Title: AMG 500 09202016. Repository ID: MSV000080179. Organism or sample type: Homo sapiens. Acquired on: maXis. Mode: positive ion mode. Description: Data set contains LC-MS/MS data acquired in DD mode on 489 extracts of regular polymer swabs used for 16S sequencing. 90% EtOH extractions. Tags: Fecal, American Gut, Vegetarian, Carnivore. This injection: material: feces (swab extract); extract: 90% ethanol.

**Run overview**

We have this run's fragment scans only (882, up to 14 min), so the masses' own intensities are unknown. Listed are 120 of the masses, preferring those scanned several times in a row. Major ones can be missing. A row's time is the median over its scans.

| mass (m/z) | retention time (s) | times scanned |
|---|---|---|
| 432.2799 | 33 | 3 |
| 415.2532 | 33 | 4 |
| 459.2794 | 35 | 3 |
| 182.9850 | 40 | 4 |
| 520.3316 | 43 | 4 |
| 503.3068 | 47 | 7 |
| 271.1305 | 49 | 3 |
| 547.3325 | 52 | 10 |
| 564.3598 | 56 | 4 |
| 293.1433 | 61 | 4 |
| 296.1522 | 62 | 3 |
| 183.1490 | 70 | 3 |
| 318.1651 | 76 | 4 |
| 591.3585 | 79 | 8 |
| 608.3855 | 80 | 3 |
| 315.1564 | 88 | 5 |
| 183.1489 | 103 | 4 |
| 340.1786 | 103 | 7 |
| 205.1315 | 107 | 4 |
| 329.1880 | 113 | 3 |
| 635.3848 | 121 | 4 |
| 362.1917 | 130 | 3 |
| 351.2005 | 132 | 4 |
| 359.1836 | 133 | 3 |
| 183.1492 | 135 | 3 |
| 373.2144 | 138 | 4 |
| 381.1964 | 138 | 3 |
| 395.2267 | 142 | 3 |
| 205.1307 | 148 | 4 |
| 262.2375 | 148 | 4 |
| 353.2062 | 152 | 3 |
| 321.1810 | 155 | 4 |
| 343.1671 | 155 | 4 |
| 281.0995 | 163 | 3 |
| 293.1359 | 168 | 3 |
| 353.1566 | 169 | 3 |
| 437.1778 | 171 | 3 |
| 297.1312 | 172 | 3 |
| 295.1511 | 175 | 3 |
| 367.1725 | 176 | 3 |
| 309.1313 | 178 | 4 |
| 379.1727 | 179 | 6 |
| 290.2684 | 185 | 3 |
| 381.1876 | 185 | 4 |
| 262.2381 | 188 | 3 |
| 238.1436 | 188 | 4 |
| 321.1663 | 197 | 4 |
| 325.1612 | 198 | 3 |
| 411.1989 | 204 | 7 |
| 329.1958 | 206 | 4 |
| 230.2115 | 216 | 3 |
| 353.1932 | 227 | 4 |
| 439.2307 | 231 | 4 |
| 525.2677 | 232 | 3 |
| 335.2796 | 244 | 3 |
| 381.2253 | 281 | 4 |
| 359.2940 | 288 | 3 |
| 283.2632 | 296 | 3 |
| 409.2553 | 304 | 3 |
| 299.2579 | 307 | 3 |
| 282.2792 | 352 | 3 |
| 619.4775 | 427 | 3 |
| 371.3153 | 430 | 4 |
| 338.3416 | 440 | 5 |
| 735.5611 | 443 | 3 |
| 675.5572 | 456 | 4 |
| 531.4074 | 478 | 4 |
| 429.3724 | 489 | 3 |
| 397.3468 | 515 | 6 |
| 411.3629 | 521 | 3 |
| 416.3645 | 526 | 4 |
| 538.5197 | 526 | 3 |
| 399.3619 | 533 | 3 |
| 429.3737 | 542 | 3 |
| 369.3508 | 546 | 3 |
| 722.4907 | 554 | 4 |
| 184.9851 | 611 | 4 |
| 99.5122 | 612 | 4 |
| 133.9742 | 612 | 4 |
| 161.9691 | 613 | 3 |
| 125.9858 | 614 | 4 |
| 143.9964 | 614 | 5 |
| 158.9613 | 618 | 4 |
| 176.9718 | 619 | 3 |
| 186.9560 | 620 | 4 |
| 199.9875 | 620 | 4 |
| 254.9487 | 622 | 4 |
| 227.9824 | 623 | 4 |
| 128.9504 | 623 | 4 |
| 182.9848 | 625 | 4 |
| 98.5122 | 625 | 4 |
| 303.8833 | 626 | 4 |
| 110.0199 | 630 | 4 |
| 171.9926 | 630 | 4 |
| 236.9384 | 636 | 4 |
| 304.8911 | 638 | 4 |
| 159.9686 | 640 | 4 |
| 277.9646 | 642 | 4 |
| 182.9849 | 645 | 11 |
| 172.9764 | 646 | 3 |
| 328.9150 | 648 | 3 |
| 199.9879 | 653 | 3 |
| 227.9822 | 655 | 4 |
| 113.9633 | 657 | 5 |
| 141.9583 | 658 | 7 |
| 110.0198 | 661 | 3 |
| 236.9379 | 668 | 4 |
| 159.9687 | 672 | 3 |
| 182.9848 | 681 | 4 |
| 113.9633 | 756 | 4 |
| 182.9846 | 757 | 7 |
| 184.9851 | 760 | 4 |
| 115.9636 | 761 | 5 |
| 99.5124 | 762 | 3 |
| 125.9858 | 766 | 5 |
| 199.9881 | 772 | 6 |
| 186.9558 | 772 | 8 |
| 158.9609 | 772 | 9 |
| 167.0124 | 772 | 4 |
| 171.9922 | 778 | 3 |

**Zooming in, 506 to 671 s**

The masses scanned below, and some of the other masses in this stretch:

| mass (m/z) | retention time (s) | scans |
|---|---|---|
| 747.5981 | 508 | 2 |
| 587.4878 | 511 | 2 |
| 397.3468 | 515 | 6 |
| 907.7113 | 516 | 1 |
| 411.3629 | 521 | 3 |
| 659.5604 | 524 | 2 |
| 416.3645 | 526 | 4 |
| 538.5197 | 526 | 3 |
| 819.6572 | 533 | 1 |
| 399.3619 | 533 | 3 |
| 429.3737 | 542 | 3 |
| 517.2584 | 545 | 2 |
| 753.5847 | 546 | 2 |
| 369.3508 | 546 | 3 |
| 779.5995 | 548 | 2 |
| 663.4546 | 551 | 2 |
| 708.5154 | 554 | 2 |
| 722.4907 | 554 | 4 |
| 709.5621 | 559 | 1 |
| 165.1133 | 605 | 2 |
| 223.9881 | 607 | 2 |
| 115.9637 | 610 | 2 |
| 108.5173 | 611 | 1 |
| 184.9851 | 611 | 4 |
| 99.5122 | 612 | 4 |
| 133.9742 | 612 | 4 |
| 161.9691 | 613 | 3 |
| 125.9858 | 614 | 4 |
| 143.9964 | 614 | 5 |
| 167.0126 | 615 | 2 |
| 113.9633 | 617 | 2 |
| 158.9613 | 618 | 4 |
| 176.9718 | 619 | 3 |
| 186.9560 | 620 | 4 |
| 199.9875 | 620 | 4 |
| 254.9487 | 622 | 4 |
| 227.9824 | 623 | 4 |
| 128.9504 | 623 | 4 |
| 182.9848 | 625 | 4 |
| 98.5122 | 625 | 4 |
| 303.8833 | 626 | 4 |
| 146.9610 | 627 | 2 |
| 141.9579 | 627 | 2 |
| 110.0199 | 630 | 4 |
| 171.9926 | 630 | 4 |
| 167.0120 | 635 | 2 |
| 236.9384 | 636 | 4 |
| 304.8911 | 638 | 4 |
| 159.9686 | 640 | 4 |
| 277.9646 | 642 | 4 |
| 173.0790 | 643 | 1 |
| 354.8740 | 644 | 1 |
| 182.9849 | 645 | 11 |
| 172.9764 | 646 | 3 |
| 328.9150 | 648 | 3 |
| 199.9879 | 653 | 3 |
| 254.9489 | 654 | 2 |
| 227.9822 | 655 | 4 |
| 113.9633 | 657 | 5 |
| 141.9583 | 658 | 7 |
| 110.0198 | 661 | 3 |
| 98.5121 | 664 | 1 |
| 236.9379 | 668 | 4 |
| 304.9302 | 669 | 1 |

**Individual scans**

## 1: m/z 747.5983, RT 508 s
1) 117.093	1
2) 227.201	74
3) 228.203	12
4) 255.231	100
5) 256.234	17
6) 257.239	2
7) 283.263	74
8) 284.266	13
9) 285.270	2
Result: Likely CCCCCCCCCCCCCCCC(=O)OCCOCCOCCOCCOCCOCCOCCOC(=O)CCCCCCCCCCC or a close isomer (C42H82O10, [M+H]+). Confidence 0.72.
Fragment ions:
- m/z 283.263 C18H35O2+
- m/z 255.231 C16H31O2+
- m/z 227.201 C14H27O2+

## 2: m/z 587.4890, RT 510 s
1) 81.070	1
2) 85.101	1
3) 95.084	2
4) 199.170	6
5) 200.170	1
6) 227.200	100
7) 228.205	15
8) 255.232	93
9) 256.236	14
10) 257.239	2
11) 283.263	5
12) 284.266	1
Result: Ion formula probably C34H67O7+. Confidence 0.90.
Fragment ions:
- m/z 283.263 C18H35O2+
- m/z 255.232 C16H31O2+
- m/z 227.200 C14H27O2+

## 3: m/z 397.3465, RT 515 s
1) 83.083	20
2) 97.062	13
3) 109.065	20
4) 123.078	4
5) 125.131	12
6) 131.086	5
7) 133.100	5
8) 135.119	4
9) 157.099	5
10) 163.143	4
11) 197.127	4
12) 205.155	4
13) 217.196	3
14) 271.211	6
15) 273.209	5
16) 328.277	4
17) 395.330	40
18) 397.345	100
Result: Ion formula probably C28H45O+.

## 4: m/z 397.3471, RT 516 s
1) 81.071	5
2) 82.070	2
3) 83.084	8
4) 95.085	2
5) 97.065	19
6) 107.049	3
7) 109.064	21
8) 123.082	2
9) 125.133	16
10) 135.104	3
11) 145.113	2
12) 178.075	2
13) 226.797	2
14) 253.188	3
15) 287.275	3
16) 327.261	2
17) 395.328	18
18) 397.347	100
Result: Ion formula probably C28H45O+. A better scan would help confirm this. Confidence 0.75.
Fragment ions:
- m/z 397.347 C28H45O+ precursor
- m/z 125.133 C9H17+
- m/z 109.064 C7H9O+
- m/z 107.049 C7H7O+
- m/z 97.065 C6H9O+
- m/z 95.085 C7H11+
Ranked candidates for C28H44O [M+H]+:
- CC(C)C(C)C=CC(C)C1CCC2C3CCC4=CC(=O)CCC4(C)C3CCC12C (0.09)
- C=CC(C)CCCC(C)C1CCC2C3CCC4=CC(=O)CCC4(C)C3CCC12C (0.08)
- CCC(C)CCCC(C)C1CCC2C3C=CC4=CC(=O)CCC4(C)C3CCC12C (0.05)
- C=C(C)C(C)CCC(C)C1CCC2C3CCC4=CC(=O)CCC4(C)C3CCC12C (0.03)
- Ergosta-4,24(28)-dien-3-one, C=C(CCC(C)C1CCC2C3CCC4=CC(=O)CCC4(C)C3CCC12C)C(C)C (0.03)
- something else (0.72)

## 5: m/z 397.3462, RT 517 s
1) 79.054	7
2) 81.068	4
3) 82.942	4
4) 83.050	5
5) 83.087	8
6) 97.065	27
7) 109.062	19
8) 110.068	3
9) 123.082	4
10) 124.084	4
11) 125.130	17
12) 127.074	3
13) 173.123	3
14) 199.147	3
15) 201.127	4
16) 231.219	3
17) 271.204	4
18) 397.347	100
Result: Ion formula probably C28H45O+. A better scan would help confirm this.

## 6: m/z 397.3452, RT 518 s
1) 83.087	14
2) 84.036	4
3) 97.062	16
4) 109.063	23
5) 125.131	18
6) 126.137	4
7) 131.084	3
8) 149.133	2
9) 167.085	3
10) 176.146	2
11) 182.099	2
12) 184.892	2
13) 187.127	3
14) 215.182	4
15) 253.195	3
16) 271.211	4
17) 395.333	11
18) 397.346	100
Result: Ion formula probably C28H45O+. A better scan would help confirm this.

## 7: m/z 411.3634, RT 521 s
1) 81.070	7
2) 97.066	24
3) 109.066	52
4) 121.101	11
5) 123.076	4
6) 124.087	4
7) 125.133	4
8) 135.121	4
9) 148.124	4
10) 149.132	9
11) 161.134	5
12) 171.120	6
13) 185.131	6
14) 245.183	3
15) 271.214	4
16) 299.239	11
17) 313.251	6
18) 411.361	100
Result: Ion formula probably C29H47O+. A better scan would help confirm this.

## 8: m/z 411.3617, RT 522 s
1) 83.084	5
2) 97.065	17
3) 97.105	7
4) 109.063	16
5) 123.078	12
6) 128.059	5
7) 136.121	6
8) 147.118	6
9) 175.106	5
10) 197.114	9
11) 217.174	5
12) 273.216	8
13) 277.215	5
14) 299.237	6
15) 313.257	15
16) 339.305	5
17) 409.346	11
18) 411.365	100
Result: Low-mass fragments fit 97.065 C6H9O+.

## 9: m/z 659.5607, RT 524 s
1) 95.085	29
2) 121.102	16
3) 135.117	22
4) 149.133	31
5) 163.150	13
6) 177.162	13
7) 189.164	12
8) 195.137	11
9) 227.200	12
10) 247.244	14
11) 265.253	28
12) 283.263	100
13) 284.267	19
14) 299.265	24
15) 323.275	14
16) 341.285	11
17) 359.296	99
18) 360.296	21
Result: Ion formula probably C42H75O5+. A better scan would help confirm this.

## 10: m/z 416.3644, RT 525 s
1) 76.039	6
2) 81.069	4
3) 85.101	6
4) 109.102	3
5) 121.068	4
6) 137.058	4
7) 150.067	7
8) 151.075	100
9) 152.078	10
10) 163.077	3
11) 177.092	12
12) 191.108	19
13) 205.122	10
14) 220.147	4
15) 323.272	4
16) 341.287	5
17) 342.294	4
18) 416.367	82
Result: Low-mass fragments fit 85.101 C6H13+, 76.039 C2H6NO2+.

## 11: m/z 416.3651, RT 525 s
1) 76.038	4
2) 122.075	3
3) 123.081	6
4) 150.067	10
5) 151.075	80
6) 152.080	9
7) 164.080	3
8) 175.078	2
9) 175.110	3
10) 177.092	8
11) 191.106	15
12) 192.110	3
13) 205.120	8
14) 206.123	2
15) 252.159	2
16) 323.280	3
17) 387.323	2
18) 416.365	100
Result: Formula candidates: C24H51NO2P+, score 0.14. Low-mass fragments fit 151.075 C9H11O2+, 123.081 C8H11O+.

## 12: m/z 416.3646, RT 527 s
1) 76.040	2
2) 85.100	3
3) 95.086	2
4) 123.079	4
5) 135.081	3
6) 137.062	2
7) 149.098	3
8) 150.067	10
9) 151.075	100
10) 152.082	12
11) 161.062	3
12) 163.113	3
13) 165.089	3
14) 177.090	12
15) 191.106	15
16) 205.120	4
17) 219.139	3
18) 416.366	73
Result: Formula candidates: C24H51NO2P+, score 0.12. Low-mass fragments fit 152.082 C7H10N3O+.

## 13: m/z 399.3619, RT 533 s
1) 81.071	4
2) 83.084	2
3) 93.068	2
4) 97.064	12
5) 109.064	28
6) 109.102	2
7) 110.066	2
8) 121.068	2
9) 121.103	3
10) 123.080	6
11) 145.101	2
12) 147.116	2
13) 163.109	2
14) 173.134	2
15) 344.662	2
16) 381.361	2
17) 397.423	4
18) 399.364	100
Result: Formula candidates: C28H47O+, score 0.57. If C28H47O+: assigned product ions: 147.116 C11H15+, 145.101 C11H13+, 123.080 C8H11O+, 109.102 C8H13+, 109.064 C7H9O+, 97.064 C6H9O+, 83.084 C6H11+.

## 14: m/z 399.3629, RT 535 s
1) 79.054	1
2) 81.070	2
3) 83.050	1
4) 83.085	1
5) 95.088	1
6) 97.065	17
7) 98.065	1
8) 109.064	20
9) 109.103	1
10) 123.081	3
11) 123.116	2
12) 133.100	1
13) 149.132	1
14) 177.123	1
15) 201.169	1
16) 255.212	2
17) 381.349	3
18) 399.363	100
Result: Tentatively campest-4-en-3-one, CC(C)C(C)CCC(C)C1CCC2C3CCC4=CC(=O)CCC4(C)C3CCC12C (C28H46O, [M+H]+). Confidence 0.68. Class: Steroids and steroid derivatives.
Fragment ions:
- m/z 399.363 C28H47O+ precursor
- m/z 381.349 C28H45+ (loss of H2O)
- m/z 149.132 C11H17+
- m/z 133.100 C10H13+
- m/z 123.116 C9H15+
- m/z 123.081 C8H11O+
- m/z 109.064 C7H9O+
- m/z 97.065 C6H9O+
- m/z 83.085 C6H11+
- m/z 83.050 C5H7O+
- m/z 81.070 C6H9+
- m/z 79.054 C6H7+
Ranked candidates for C28H46O [M+H]+:
- campest-4-en-3-one, CC(C)C(C)CCC(C)C1CCC2C3CCC4=CC(=O)CCC4(C)C3CCC12C (0.68)
- CCC(C)CCCC(C)C1CCC2C3CCC4=CC(=O)CCC4(C)C3CCC12C (0.03)
- something else (0.29)

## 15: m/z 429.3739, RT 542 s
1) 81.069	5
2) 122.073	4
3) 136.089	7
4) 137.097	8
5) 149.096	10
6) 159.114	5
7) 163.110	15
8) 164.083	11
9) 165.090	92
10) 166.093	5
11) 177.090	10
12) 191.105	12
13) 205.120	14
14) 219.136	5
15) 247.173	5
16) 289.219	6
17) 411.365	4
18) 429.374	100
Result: Composition C29H49O2+; not identified further. A better scan would help confirm this. Confidence 0.97.
Fragment ions:
- m/z 429.374 C29H49O2+ precursor
- m/z 177.090 C11H13O2+
- m/z 165.090 C10H13O2+
- m/z 164.083 C10H12O2+•
- m/z 163.110 C11H15O+
- m/z 149.096 C10H13O+
- m/z 81.069 C6H9+

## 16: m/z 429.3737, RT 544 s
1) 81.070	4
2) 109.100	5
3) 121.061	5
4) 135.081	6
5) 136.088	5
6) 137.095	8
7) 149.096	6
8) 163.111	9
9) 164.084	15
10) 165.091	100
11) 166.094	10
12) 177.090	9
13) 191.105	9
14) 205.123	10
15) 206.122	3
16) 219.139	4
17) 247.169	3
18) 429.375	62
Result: Formula candidates: C29H49O2+, score 0.32. Low-mass fragments fit 163.111 C11H15O+, 149.096 C10H13O+, 135.081 C9H11O+, 109.100 C8H13+.

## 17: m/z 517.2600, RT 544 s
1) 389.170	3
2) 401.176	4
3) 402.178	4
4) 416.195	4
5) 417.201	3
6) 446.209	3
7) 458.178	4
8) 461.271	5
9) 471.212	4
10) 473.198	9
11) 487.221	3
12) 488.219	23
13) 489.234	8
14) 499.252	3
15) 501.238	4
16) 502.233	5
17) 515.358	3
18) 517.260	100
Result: Ion formula probably C33H33N4O2+.

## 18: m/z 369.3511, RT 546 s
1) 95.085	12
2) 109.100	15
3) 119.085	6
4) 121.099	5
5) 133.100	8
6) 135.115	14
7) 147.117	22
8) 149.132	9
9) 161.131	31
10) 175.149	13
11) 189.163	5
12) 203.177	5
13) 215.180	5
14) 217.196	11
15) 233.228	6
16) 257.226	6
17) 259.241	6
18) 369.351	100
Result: Tentatively Cholesterol, CC(C)CCCC(C)C1CCC2C3CC=C4CC(O)CCC4(C)C3CCC12C (C27H46O, [M+H-H2O]+). Confidence 0.61.
Fragment ions:
- m/z 259.241 C19H31+ (loss of C8H14)
- m/z 257.226 C19H29+ (loss of C8H16)
- m/z 215.180 C16H23+ (loss of C11H22)
- m/z 189.163 C14H21+ (loss of C13H24)
- m/z 175.149 C13H19+ (loss of C14H26)
- m/z 149.132 C11H17+
- m/z 147.117 C11H15+
- m/z 133.100 C10H13+
- m/z 119.085 C9H11+
- m/z 109.100 C8H13+
- m/z 95.085 C7H11+
Ranked candidates for C27H46O [M+H-H2O]+:
- Cholesterol, CC(C)CCCC(C)C1CCC2C3CC=C4CC(O)CCC4(C)C3CCC12C (0.61)
- something else (0.39)

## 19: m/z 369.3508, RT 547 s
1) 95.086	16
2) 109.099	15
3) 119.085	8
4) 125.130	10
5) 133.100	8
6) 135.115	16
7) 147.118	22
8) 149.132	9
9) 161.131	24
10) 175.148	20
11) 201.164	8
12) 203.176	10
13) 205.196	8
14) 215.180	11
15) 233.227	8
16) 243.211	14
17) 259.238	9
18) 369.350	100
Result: Composition C27H45+; not identified further. A better scan would help confirm this.

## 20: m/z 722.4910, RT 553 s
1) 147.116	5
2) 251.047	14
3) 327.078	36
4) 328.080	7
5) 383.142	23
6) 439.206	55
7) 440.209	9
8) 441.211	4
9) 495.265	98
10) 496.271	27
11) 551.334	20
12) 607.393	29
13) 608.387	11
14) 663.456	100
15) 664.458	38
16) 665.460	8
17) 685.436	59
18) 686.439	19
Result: Ion formula probably C44H69NO5P+.

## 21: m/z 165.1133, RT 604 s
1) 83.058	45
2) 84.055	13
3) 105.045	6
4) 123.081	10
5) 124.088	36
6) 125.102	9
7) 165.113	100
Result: Ion formula probably C8H13N4+.

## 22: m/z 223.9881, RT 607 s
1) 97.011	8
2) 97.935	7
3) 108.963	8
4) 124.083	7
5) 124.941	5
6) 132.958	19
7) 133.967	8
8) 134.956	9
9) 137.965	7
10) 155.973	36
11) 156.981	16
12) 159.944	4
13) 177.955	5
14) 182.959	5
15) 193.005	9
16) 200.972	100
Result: Reads as inorganic or metal-containing ion. Confidence 0.80.

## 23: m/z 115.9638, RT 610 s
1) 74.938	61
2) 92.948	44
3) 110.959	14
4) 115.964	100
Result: Reads as inorganic or metal-containing ion. Confidence 0.80.

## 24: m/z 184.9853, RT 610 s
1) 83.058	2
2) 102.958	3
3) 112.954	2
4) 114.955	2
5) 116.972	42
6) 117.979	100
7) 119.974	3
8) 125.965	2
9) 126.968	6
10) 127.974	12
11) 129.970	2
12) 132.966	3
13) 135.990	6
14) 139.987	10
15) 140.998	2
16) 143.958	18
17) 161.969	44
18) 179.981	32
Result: Reads as inorganic or metal-containing ion. Confidence 0.80.

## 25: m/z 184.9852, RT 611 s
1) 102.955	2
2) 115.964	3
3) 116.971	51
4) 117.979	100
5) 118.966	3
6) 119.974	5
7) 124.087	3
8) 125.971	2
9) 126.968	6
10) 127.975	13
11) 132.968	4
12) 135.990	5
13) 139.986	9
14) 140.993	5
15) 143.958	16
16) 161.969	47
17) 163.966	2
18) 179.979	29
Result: Reads as inorganic or metal-containing ion. Confidence 0.80.

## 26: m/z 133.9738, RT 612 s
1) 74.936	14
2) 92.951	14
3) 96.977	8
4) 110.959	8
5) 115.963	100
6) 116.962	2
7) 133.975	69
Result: Reads as inorganic or metal-containing ion. Confidence 0.80.

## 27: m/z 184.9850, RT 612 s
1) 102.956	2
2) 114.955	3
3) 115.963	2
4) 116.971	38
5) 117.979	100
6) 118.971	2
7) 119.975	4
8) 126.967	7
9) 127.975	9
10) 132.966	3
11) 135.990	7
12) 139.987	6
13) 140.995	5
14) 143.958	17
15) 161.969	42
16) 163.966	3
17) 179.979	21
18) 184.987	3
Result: Reads as inorganic or metal-containing ion. Confidence 0.80.

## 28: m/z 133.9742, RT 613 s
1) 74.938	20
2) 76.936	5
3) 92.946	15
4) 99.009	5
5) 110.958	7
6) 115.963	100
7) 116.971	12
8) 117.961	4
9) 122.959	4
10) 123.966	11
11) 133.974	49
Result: Reads as inorganic or metal-containing ion. Confidence 0.80.

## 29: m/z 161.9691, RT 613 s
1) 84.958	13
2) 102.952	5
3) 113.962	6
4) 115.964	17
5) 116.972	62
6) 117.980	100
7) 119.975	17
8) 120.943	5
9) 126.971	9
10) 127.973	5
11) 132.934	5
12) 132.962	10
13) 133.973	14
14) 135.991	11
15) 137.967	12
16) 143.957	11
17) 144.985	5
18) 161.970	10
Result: Reads as inorganic or metal-containing ion. Confidence 0.80.

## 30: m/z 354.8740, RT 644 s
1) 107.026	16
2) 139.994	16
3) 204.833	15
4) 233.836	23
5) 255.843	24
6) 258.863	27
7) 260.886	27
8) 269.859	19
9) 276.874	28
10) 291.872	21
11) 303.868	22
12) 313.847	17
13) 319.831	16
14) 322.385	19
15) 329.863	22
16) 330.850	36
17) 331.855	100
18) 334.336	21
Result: Reads as inorganic or metal-containing ion. Confidence 0.65.

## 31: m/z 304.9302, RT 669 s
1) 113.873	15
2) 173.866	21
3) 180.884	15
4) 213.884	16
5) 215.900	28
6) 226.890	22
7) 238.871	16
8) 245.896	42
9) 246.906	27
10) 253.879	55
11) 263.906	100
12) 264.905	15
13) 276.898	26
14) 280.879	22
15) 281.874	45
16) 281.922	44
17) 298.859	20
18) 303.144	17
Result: Reads as inorganic or metal-containing ion. Confidence 0.65.

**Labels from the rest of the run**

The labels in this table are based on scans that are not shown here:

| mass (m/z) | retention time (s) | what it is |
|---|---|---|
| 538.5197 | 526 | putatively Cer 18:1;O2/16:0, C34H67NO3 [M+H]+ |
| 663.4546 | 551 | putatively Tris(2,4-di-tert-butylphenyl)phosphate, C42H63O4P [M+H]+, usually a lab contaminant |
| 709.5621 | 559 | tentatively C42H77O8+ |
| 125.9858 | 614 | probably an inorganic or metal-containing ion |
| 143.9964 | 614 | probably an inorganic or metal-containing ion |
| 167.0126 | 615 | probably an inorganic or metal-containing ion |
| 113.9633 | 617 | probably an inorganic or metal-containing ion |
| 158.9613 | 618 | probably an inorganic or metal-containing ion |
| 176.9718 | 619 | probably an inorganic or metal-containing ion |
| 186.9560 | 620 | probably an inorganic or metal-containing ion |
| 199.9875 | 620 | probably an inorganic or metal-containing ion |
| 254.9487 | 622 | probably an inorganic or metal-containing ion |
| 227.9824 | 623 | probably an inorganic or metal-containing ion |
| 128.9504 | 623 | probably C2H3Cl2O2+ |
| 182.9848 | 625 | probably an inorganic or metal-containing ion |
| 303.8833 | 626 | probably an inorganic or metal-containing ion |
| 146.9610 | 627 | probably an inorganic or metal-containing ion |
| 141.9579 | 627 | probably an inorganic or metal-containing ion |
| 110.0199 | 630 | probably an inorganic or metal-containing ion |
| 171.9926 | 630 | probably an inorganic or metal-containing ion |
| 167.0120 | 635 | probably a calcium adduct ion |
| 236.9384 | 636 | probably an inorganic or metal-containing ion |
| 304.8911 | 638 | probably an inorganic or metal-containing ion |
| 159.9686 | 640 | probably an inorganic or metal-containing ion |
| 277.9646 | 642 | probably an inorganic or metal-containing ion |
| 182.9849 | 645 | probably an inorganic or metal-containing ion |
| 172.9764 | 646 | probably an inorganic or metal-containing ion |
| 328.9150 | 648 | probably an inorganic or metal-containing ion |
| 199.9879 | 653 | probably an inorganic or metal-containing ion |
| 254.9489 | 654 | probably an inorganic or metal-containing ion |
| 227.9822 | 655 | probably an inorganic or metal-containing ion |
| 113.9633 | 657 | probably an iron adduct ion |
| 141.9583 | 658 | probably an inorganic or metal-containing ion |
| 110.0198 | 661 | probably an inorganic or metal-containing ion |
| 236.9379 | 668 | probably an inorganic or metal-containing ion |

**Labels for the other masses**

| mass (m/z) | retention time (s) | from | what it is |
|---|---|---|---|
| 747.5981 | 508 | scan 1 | likely CCCCCCCCCCCCCCCC(=O)OCCOCCOCCOCCOCCOCCOCCOC(=O)CCCCCCCCCCC or an isomer, C42H82O10 [M+H]+, usually a lab contaminant |
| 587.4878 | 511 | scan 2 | tentatively C34H67O7+ |
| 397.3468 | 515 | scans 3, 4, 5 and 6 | tentatively C28H45O+ |
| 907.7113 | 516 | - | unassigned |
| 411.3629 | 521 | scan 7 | tentatively C29H47O+ |
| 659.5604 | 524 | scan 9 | tentatively C42H75O5+ |
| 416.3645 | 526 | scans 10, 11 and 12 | unassigned |
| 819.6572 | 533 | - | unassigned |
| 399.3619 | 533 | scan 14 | tentatively campest-4-en-3-one, C28H46O [M+H]+ |
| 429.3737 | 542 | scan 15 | probably C29H49O2+ |
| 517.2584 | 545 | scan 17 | tentatively C33H33N4O2+ |
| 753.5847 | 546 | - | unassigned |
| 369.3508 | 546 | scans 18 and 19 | tentatively Cholesterol, C27H46O [M+H-H2O]+ |
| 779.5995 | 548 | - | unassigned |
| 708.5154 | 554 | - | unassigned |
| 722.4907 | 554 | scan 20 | tentatively C44H69NO5P+ |
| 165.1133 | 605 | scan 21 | tentatively C8H13N4+ |
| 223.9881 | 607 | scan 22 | probably an inorganic or metal-containing ion |
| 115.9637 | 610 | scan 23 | probably an inorganic or metal-containing ion |
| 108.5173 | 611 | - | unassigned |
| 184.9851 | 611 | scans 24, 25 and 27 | probably an inorganic or metal-containing ion |
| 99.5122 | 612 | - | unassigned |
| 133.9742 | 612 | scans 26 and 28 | probably an inorganic or metal-containing ion |
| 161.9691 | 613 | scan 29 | probably an inorganic or metal-containing ion |
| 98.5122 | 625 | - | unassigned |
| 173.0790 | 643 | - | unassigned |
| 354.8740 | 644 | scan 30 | probably an inorganic or metal-containing ion |
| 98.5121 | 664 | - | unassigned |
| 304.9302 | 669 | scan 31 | probably an inorganic or metal-containing ion |